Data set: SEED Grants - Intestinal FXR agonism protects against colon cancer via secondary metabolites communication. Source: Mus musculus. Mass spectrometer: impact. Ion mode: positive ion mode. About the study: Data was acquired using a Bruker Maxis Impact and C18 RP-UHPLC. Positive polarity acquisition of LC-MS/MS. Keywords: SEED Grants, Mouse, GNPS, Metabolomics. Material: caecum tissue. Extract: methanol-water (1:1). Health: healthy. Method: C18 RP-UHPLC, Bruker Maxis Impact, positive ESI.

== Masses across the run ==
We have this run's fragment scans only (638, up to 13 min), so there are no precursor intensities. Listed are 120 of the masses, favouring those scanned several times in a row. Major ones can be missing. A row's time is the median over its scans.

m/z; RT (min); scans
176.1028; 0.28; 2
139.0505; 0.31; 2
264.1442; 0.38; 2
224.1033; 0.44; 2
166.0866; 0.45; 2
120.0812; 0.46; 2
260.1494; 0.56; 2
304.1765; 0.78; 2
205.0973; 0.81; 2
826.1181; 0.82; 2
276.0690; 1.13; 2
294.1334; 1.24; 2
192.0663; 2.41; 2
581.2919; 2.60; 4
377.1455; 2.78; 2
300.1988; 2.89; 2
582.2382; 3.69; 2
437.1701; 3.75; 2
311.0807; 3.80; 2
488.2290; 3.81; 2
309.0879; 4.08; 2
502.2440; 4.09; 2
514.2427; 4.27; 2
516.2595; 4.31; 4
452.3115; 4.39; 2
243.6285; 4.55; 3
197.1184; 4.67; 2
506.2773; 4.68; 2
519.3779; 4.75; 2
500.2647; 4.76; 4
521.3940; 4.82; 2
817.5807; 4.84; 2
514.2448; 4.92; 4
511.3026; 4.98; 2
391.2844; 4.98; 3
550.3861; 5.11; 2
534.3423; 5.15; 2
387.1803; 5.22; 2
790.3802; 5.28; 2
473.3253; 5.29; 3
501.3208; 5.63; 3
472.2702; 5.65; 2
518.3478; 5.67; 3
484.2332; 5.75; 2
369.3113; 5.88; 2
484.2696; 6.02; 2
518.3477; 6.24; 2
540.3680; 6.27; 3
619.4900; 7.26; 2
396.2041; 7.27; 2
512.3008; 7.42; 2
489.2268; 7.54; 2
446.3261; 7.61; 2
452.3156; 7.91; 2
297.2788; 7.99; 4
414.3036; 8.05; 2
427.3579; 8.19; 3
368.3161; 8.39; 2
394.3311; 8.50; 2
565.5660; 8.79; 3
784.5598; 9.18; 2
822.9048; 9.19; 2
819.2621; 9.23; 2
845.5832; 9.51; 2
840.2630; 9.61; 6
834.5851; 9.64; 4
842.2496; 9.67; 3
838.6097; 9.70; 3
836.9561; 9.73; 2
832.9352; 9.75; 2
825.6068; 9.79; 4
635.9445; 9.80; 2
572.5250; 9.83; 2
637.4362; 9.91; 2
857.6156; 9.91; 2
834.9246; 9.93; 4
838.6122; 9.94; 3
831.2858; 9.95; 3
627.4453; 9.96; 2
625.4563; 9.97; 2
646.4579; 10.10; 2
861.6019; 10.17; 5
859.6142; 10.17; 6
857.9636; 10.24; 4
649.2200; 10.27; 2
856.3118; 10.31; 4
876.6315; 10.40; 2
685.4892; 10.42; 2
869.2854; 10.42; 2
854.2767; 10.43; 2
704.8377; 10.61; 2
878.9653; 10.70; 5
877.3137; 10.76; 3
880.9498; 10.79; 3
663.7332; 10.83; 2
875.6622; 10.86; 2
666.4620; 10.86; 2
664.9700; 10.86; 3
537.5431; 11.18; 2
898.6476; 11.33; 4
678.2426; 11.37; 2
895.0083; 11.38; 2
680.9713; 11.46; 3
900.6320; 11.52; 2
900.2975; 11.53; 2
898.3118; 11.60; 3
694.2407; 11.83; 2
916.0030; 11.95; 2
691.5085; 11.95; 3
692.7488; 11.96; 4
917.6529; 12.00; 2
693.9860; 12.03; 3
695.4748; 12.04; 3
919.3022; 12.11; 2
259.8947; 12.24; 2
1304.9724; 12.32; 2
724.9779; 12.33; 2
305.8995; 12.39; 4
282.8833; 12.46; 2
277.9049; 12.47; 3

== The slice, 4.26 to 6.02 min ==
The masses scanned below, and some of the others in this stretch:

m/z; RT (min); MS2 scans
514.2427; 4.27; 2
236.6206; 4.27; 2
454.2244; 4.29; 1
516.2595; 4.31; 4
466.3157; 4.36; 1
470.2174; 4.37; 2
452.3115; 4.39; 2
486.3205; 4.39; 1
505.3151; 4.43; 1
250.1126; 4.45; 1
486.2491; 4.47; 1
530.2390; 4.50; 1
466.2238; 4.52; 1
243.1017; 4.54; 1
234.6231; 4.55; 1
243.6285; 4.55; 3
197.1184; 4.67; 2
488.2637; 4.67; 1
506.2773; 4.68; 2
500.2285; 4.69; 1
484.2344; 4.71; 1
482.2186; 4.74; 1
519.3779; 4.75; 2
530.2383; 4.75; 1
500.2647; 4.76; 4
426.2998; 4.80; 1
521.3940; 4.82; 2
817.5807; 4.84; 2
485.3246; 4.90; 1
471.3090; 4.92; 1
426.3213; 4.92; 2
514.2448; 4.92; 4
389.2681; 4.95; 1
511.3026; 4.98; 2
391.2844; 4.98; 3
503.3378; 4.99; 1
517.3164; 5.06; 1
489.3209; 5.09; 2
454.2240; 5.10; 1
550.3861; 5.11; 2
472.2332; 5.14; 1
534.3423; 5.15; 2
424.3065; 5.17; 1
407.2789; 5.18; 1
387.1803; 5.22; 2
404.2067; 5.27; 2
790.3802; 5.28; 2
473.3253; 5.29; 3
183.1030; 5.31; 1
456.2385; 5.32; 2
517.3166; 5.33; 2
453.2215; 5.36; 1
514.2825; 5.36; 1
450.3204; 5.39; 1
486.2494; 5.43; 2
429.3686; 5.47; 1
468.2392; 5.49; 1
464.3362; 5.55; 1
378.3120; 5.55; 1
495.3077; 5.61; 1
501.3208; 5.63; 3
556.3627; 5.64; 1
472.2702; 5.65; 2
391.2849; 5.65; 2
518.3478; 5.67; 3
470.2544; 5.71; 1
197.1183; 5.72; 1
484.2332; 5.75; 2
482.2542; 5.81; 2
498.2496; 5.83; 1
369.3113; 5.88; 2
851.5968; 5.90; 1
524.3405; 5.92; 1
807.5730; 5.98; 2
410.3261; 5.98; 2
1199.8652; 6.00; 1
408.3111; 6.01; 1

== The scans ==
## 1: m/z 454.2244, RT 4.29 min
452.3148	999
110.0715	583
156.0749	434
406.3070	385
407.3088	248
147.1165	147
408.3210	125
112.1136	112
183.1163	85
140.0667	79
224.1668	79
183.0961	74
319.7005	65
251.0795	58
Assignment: By mass alone: 147.1165 C11H15+, 110.0715 C5H8N3+.

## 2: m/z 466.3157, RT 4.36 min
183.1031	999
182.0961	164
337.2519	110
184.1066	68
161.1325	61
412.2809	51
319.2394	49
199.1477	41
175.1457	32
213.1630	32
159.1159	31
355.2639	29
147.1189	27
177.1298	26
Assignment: Composition C26H44NO6+; not identified further. This scan alone may not settle the call.

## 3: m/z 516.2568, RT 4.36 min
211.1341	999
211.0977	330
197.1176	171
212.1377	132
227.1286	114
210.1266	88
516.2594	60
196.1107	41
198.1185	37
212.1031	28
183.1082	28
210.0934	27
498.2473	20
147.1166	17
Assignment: Tentative composition C28H38NO8+. This scan alone may not settle the call.
Peak formulas, by exact mass: 197.1176 C11H17O3+ | 211.0977 C11H15O4+ | 211.1341 C12H19O3+ | 227.1286 C12H19O4+ | 516.2594 precursor

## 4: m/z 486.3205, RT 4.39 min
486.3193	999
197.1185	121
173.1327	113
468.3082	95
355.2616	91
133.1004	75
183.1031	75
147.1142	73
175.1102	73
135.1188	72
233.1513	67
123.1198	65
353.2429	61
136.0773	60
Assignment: Composition C29H44NO5+; not identified further. This scan alone may not settle the call.

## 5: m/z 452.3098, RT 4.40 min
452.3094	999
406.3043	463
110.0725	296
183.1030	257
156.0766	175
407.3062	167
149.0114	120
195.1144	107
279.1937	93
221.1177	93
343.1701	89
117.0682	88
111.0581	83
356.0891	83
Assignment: Mass differences fit CH2O2 to 406.3043. By mass alone: 156.0766 C6H10N3O2+.

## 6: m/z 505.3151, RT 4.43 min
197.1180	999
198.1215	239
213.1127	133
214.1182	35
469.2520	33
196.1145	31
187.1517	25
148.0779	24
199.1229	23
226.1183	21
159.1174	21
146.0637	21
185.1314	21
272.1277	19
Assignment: Tentative composition C29H45O7+. This scan alone may not settle the call.
Peak formulas, by exact mass: 197.1180 C11H17O3+ | 213.1127 C11H17O4+

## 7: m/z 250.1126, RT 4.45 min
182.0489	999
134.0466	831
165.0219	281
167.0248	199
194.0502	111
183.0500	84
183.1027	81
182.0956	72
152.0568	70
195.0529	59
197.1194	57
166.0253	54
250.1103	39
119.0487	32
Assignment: Ion C11H16N5S+, likely [M+H]+ of C11H15N5S; structure open. This scan alone may not settle the call.
Ranked candidates for C11H15N5S [M+H]+: N-(3-methylbut-2-enyl)-2-methylsulfanyl-7H-purin-6-amine, CSc1nc(NCC=C(C)C)c2[nH]cnc2n1: 13% | something else: 87%
Peak formulas, by exact mass: 134.0466 C5H4N5+ | 182.0489 C6H8N5S+ | 194.0502 C7H8N5S+ | 250.1103 precursor

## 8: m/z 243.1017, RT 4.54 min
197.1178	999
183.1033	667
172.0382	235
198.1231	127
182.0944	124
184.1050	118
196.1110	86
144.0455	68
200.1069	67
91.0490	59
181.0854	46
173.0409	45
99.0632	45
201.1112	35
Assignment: Tentative composition C15H15O3+. This scan alone may not settle the call. Some main peaks are unassigned, so the spectrum may be mixed.

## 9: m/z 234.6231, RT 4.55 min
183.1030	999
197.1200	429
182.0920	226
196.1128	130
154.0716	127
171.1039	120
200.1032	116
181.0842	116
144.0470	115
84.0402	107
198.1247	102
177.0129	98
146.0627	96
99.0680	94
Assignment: Not annotated.

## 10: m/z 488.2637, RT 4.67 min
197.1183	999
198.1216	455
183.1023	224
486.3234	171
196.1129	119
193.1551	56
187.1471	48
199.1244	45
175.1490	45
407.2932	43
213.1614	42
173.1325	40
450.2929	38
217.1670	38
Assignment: Tentative composition C27H38NO7+. This scan alone may not settle the call.
Peak formulas, by exact mass: 175.1490 C13H19+ | 183.1023 C10H15O3+ | 196.1129 C14H14N+ | 197.1183 C11H17O3+

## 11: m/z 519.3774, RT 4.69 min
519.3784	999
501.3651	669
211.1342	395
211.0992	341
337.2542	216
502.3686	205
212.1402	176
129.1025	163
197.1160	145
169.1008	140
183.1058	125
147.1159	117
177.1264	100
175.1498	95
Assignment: Composition C30H51N2O5+; not identified further. This scan alone may not settle the call.

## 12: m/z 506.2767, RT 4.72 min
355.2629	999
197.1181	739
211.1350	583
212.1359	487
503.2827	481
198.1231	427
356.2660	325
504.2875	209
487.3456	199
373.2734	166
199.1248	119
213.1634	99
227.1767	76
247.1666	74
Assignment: Composition C24H44NO8S+; not identified further. This scan alone may not settle the call.

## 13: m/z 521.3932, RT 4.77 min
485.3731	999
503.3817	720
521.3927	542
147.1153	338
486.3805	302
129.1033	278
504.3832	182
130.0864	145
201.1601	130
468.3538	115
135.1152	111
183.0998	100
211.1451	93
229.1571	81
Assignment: Ion C30H53N2O5+, likely [M+H]+ of C30H52N2O5; structure open. This scan alone may not settle the call.
Ranked candidates for C30H52N2O5 [M+H]+: Lys-CDCA, CC(CCC(=O)NC(CCCCN)C(=O)O)C1CCC2C3C(O)CC4CC(O)CCC4(C)C3CCC12C: 14% | Lys-DCA, CC(CCC(=O)NC(CCCCN)C(=O)O)C1CCC2C3CCC4CC(O)CCC4(C)C3CC(O)C12C: 4% | CC(CCC(=O)NCCCCC(N)C(=O)O)C1CCC2C3C(O)CC4CC(O)CCC4(C)C3CCC12C (in silico): 4% | something else: 78%
Peak formulas, by exact mass: 129.1033 C6H13N2O+ | 130.0864 C6H12NO2+ | 201.1601 C10H21N2O2+ | 211.1451 C11H19N2O2+ | 485.3731 C30H49N2O3+ | 486.3805 C30H50N2O3+• | 521.3927 precursor

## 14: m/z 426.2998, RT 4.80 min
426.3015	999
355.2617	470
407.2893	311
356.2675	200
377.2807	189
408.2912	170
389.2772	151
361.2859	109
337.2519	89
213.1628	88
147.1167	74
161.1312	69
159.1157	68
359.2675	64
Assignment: Tentative composition C27H40NO3+. This spectrum alone may not be enough to confirm it.

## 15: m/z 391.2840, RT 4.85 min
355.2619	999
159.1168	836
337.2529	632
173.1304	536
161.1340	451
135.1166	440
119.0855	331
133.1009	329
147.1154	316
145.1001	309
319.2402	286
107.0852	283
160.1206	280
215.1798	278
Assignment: Composition C24H39O4+; not identified further. This scan alone may not settle the call.

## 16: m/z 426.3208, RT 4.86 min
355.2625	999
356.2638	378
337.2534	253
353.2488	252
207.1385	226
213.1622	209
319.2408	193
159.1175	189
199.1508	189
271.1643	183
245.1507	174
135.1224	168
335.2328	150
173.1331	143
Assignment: [M+NH4]+ of C24H40O5; a weak lead is cholic acid, CC(CCC(=O)O)C1CCC2C3C(O)CC4CC(O)CCC4(C)C3CC(O)C12C or something close to it.

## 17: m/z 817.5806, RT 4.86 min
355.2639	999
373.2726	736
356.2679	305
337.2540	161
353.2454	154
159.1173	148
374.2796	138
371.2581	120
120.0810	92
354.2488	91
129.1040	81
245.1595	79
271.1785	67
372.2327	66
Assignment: Comes out with scan 16, and the two masses fit one molecule, C24H40O5, as [M+NH4]+ there and [2M+H]+ here. The ion is then C48H81O10+.
Peak formulas, by exact mass: 159.1173 C12H15+ | 337.2540 C24H33O+ | 355.2639 C24H35O2+ | 371.2581 C24H35O3+ | 373.2726 C24H37O3+

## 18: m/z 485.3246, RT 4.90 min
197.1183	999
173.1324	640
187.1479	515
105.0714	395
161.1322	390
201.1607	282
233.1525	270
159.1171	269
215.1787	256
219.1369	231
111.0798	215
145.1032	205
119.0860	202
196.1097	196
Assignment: Ion C30H45O5+, likely [M+H]+ of C30H44O5; structure open.
Peak formulas, by exact mass: 111.0798 C7H11O+ | 119.0860 C9H11+ | 159.1171 C12H15+ | 161.1322 C12H17+ | 173.1324 C13H17+ | 187.1479 C14H19+ | 196.1097 C11H16O3+• | 197.1183 C11H17O3+

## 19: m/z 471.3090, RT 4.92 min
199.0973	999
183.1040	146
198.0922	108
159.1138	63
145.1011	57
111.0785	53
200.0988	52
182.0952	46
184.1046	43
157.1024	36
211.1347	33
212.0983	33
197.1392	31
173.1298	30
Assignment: Tentative composition C29H43O5+. This scan alone may not settle the call.
Peak formulas, by exact mass: 145.1011 C11H13+ | 199.0973 C10H15O4+

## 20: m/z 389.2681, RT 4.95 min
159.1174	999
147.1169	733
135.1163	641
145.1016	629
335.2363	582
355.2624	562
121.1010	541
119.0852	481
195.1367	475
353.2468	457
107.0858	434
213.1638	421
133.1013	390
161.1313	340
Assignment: Ion C24H37O4+, likely [M+H]+ of C24H36O4; structure open.
Peak formulas, by exact mass: 107.0858 C8H11+ | 119.0852 C9H11+ | 121.1010 C9H13+ | 133.1013 C10H13+ | 135.1163 C10H15+ | 145.1016 C11H13+ | 147.1169 C11H15+ | 159.1174 C12H15+ | 213.1638 C16H21+ | 335.2363 C24H31O+ | 353.2468 C24H33O2+

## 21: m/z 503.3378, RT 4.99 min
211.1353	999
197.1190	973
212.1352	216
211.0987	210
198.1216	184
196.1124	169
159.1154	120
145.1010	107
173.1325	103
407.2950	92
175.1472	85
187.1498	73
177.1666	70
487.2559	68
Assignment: By mass alone: 173.1325 C13H17+, 145.1010 C11H13+.

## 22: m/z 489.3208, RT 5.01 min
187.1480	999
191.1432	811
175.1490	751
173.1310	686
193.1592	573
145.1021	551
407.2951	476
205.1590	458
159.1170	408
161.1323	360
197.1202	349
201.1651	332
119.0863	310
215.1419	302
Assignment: Ion C29H45O6+, likely [M+H]+ of C29H44O6; structure open.
Ranked candidates for C29H44O6 [M+H]+: CC1(C)CCC2(C(=O)O)CCC3=C(CCC4C3(C)CCC3C4(C)CC(O)C(O)C3(C)C(=O)O)C2C1: 15% | something else: 85%
Peak formulas, by exact mass: 119.0863 C9H11+ | 145.1021 C11H13+ | 159.1170 C12H15+ | 161.1323 C12H17+ | 175.1490 C13H19+ | 187.1480 C14H19+ | 191.1432 C13H19O+ | 193.1592 C13H21O+ | 205.1590 C14H21O+ | 407.2951 C28H39O2+

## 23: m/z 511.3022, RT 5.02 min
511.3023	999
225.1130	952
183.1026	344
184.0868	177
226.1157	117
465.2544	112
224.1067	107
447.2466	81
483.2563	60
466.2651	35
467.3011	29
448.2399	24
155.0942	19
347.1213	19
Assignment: Tentative composition C29H44NaO6+. This scan alone may not settle the call.
Peak formulas, by exact mass: 183.1026 C10H15O3+ | 184.0868 C11H13NaO+• | 225.1130 C12H17O4+ | 511.3023 precursor

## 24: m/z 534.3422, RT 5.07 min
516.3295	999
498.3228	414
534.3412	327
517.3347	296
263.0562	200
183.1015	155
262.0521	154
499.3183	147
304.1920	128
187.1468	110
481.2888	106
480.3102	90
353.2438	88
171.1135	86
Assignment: Tentative composition C30H48NO7+.

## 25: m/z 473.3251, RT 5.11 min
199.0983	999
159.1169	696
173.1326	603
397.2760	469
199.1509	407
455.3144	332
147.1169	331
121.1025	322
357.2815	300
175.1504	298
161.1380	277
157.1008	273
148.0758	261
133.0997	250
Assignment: Tentative composition C29H45O5+.

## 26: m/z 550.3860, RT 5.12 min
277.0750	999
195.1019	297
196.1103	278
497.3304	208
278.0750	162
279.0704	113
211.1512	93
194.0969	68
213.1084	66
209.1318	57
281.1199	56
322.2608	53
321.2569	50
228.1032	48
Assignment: Tentative composition C30H52N3O6+. This scan alone may not settle the call.

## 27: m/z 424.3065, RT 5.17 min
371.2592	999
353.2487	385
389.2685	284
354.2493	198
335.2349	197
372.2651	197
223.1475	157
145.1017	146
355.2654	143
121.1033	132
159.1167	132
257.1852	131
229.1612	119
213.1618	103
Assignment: Ion C24H42NO5+, likely [M+NH4]+ of C24H38O5; structure open. Class: Steroids and steroid derivatives.
Ranked candidates for C24H38O5 [M+NH4]+: 3-alpha-7-beta-12-keto, CC(CCC(=O)O)C1CCC2C3C(O)CC4CC(O)CCC4(C)C3CC(=O)C12C: 28% | 7-Ketodeoxycholic acid, CC(CCC(=O)O)C1CCC2C3C(=O)CC4CC(O)CCC4(C)C3CC(O)C12C: 10% | something else: 62%
Peak formulas, by exact mass: 145.1017 C11H13+ | 159.1167 C12H15+ | 223.1475 C17H19+ | 353.2487 C24H33O2+ | 371.2592 C24H35O3+ | 389.2685 C24H37O4+

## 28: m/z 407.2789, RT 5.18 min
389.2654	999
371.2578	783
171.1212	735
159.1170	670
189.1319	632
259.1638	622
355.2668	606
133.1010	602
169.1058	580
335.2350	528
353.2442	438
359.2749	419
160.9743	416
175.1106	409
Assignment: Tentative composition C24H39O5+. Some main peaks are unassigned, so the spectrum may be mixed.

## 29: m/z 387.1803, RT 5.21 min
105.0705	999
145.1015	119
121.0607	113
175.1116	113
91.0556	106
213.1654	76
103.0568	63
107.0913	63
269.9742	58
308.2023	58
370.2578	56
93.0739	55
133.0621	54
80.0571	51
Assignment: Ion C22H27O6+, likely [M+H]+ of C22H26O6; structure open.
Ranked candidates for C22H26O6 [M+H]+: Cc1ccc(C2OC3COC(c4ccc(C)cc4)OC3C(C(O)CO)O2)cc1: 44% | Cc1cccc(C2OC3COC(c4cccc(C)c4)OC3C(C(O)CO)O2)c1: 7% | Cc1ccc(C2OC3COC(c4ccccc4C)OC3C(C(O)CO)O2)cc1: 7% | something else: 42%
Peak formulas, by exact mass: 105.0705 C8H9+ | 145.1015 C11H13+ | 175.1116 C12H15O+

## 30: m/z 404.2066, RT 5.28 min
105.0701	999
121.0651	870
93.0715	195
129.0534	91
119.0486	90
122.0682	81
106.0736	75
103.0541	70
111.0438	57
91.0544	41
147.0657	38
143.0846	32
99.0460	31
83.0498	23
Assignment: Comes out with scan 29, and the two masses fit one molecule, C22H26O6, as [M+H]+ there and [M+NH4]+ here. That would make the ion C22H30NO6+.
Ranked candidates for C22H26O6 [M+NH4]+: Cc1ccc(C2OC3COC(c4ccc(C)cc4)OC3C(C(O)CO)O2)cc1: 47% | Cc1ccc(C2OCC(C(O)C(O)C3COC(c4ccc(C)cc4)O3)O2)cc1: 9% | Cc1ccccc1C1OC2COC(c3ccccc3C)OC2C(C(O)CO)O1: 4% | Cc1ccc(C2OCC(C3OC(c4ccc(C)cc4)OC3C(O)CO)O2)cc1: 3% | something else: 37%
Peak formulas, by exact mass: 91.0544 C7H7+ | 103.0541 C8H7+ | 105.0701 C8H9+ | 111.0438 C6H7O2+ | 119.0486 C8H7O+ | 121.0651 C8H9O+

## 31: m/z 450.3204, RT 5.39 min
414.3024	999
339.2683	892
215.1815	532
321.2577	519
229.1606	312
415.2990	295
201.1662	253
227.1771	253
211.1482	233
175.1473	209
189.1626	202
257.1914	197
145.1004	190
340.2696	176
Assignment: glycodeoxycholic acid, C26H43NO5, [M+H]+, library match (level 2). SMILES CC(CCC(=O)NCC(=O)O)C1CCC2C3CCC4CC(O)CCC4(C)C3CC(O)C12C. Belongs to Steroids and steroid derivatives.
Peak formulas, by exact mass: 145.1004 C11H13+ | 211.1482 C16H19+ | 257.1914 C18H25O+ | 321.2577 C24H33+ | 339.2683 C24H35O+ | 414.3024 C26H40NO3+

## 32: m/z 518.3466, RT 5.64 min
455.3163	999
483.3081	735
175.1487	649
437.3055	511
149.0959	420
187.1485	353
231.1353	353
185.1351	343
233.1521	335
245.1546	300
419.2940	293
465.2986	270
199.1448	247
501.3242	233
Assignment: Ion C30H48NO6+, likely [M+NH4]+ of C30H44O6; structure open.
Peak formulas, by exact mass: 149.0959 C10H13O+ | 175.1487 C13H19+ | 187.1485 C14H19+ | 245.1546 C16H21O2+ | 419.2940 C29H39O2+ | 437.3055 C29H41O3+ | 455.3163 C29H43O4+ | 465.2986 C30H41O4+ | 501.3242 C30H45O6+

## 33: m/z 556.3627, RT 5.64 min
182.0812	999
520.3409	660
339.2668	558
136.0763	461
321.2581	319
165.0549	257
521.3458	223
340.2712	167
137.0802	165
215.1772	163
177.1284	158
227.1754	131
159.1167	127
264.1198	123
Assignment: Tyr-DCA, CC(CCC(=O)NC(Cc1ccc(O)cc1)C(=O)O)C1CCC2C3CCC4CC(O)CCC4(C)C3CC(O)C12C or a close isomer (C33H49NO6, [M+H]+). Class: Steroids and steroid derivatives.
Ranked candidates for C33H49NO6 [M+H]+: Tyr-DCA, CC(CCC(=O)NC(Cc1ccc(O)cc1)C(=O)O)C1CCC2C3CCC4CC(O)CCC4(C)C3CC(O)C12C: 41% | Tyr-CDCA, CC(CCC(=O)NC(Cc1ccc(O)cc1)C(=O)O)C1CCC2C3C(O)CC4CC(O)CCC4(C)C3CCC12C: 8% | something else: 51%
Peak formulas, by exact mass: 136.0763 C8H10NO+ | 159.1167 C12H15+ | 165.0549 C9H9O3+ | 177.1284 C12H17O+ | 182.0812 C9H12NO3+ | 321.2581 C24H33+ | 520.3409 C33H46NO4+

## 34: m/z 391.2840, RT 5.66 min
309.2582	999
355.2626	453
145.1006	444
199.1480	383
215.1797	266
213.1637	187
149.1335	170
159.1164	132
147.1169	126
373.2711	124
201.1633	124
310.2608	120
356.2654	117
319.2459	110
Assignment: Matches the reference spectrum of 12-Ketolithocholic acid. Formula C24H38O4, ion [M+H]+, structure CC(CCC(=O)O)C1CCC2C3CCC4CC(O)CCC4(C)C3CC(=O)C12C. A positional isomer or stereoisomer could give the same spectrum.
Peak formulas, by exact mass: 145.1006 C11H13+ | 147.1169 C11H15+ | 149.1335 C11H17+ | 159.1164 C12H15+ | 199.1480 C15H19+ | 201.1633 C15H21+ | 213.1637 C16H21+ | 215.1797 C16H23+ | 309.2582 C23H33+ | 355.2626 C24H35O2+

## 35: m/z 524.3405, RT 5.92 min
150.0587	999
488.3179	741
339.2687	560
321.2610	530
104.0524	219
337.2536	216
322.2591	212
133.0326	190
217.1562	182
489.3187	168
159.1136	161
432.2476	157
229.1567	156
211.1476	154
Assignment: Level 3: C29H49NO5S | [M+H]+ | Met-DCA or isomer | CSCCC(NC(=O)CCC(C)C1CCC2C3CCC4CC(O)CCC4(C)C3CC(O)C12C)C(=O)O The spectrum does not separate it from Met-CDCA (CSCCC(NC(=O)CCC(C)C1CCC2C3C(O)CC4CC(O)CCC4(C)C3CCC12C)C(=O)O).
Peak formulas, by exact mass: 104.0524 C4H10NS+ | 133.0326 C5H9O2S+ | 150.0587 C5H12NO2S+ | 211.1476 C16H19+ | 321.2610 C21H37S+ | 322.2591 C16H36NO5+ | 339.2687 C24H35O+ | 488.3179 C29H46NO3S+

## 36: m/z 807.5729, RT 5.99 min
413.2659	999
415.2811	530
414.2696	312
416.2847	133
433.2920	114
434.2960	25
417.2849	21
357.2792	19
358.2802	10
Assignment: Composition C48H80NaO8+; not identified further. Class: Steroids and steroid derivatives.
Peak formulas, by exact mass: 413.2659 C24H38NaO4+ | 415.2811 C24H40NaO4+ | 433.2920 C24H42NaO5+

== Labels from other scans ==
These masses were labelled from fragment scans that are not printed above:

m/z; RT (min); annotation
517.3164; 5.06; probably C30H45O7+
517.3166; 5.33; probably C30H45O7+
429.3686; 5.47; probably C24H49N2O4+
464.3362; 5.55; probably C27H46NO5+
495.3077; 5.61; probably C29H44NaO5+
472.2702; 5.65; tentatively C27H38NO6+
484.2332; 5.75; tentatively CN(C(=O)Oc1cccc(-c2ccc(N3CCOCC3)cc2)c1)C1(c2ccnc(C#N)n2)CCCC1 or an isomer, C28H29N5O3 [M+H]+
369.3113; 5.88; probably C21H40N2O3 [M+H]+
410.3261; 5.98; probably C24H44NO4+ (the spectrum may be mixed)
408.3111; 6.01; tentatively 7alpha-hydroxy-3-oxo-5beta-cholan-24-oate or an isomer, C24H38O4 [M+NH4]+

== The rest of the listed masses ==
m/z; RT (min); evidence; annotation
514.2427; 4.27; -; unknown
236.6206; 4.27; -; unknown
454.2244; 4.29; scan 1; unknown
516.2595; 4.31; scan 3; tentatively C28H38NO8+
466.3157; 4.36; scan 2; probably C26H44NO6+
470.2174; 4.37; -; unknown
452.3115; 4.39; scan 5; unknown
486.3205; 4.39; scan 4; probably C29H44NO5+
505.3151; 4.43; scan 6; tentatively C29H45O7+
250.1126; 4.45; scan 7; probably C11H15N5S [M+H]+
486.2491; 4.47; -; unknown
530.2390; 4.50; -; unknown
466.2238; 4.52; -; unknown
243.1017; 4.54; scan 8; tentatively C15H15O3+ (the spectrum may be mixed)
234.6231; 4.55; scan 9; unknown
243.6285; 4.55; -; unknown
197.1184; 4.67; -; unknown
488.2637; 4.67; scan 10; tentatively C27H38NO7+
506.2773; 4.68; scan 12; probably C24H44NO8S+
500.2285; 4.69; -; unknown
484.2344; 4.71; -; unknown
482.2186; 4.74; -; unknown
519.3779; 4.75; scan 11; probably C30H51N2O5+
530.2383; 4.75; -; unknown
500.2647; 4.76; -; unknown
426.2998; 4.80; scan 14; tentatively C27H40NO3+
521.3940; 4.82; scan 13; probably C30H52N2O5 [M+H]+
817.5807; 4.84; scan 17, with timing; probably [2M+H]+ of the molecule that gives 426.3213 (tentatively cholic acid or an isomer)
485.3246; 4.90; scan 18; probably C30H44O5 [M+H]+
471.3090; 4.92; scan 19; tentatively C29H43O5+
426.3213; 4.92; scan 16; tentatively cholic acid or an isomer, C24H40O5 [M+NH4]+
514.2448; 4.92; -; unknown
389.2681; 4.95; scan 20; probably C24H36O4 [M+H]+
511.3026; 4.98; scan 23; tentatively C29H44NaO6+
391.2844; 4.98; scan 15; probably C24H39O4+
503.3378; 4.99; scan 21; unknown
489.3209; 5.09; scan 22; probably C29H44O6 [M+H]+
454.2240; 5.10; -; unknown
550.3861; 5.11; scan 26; tentatively C30H52N3O6+
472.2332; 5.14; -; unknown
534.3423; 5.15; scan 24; tentatively C30H48NO7+
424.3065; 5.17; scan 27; probably C24H38O5 [M+NH4]+
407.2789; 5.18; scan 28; tentatively C24H39O5+ (the spectrum may be mixed)
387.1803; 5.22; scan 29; probably C22H26O6 [M+H]+
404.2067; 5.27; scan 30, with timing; probably [M+NH4]+ of the molecule that gives 387.1803 (C22H26O6)
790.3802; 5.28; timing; probably [2M+NH4]+ of the molecule that gives 387.1803 (C22H26O6)
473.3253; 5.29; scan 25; tentatively C29H45O5+
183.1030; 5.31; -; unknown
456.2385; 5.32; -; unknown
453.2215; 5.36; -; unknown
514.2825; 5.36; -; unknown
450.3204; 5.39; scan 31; putatively glycodeoxycholic acid, C26H43NO5 [M+H]+
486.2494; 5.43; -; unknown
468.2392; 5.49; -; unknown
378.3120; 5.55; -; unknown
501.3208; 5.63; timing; probably [M+H]+ of the molecule that gives 518.3478 (C30H44O6)
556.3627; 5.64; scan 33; Tyr-DCA or an isomer, C33H49NO6 [M+H]+
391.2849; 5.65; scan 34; putatively 12-Ketolithocholic acid, C24H38O4 [M+H]+
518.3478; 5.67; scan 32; probably C30H44O6 [M+NH4]+
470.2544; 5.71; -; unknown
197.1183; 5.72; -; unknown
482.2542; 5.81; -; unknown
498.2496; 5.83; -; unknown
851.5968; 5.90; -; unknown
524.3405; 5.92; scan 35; tentatively Met-DCA or an isomer, C29H49NO5S [M+H]+
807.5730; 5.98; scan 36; C48H80NaO8+
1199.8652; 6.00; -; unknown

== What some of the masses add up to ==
- At 4.92 min, 2 masses probably come from one molecule, tentatively cholic acid or an isomer (C24H40O5): 426.3213 [M+NH4]+ and 817.5807 [2M+H]+.
- At 5.22 min, 3 masses probably come from one molecule, C22H26O6: 387.1803 [M+H]+, 404.2067 [M+NH4]+ and 790.3802 [2M+NH4]+.
- At 5.67 min, 2 masses probably come from one molecule, C30H44O6: 518.3478 [M+NH4]+ and 501.3208 [M+H]+.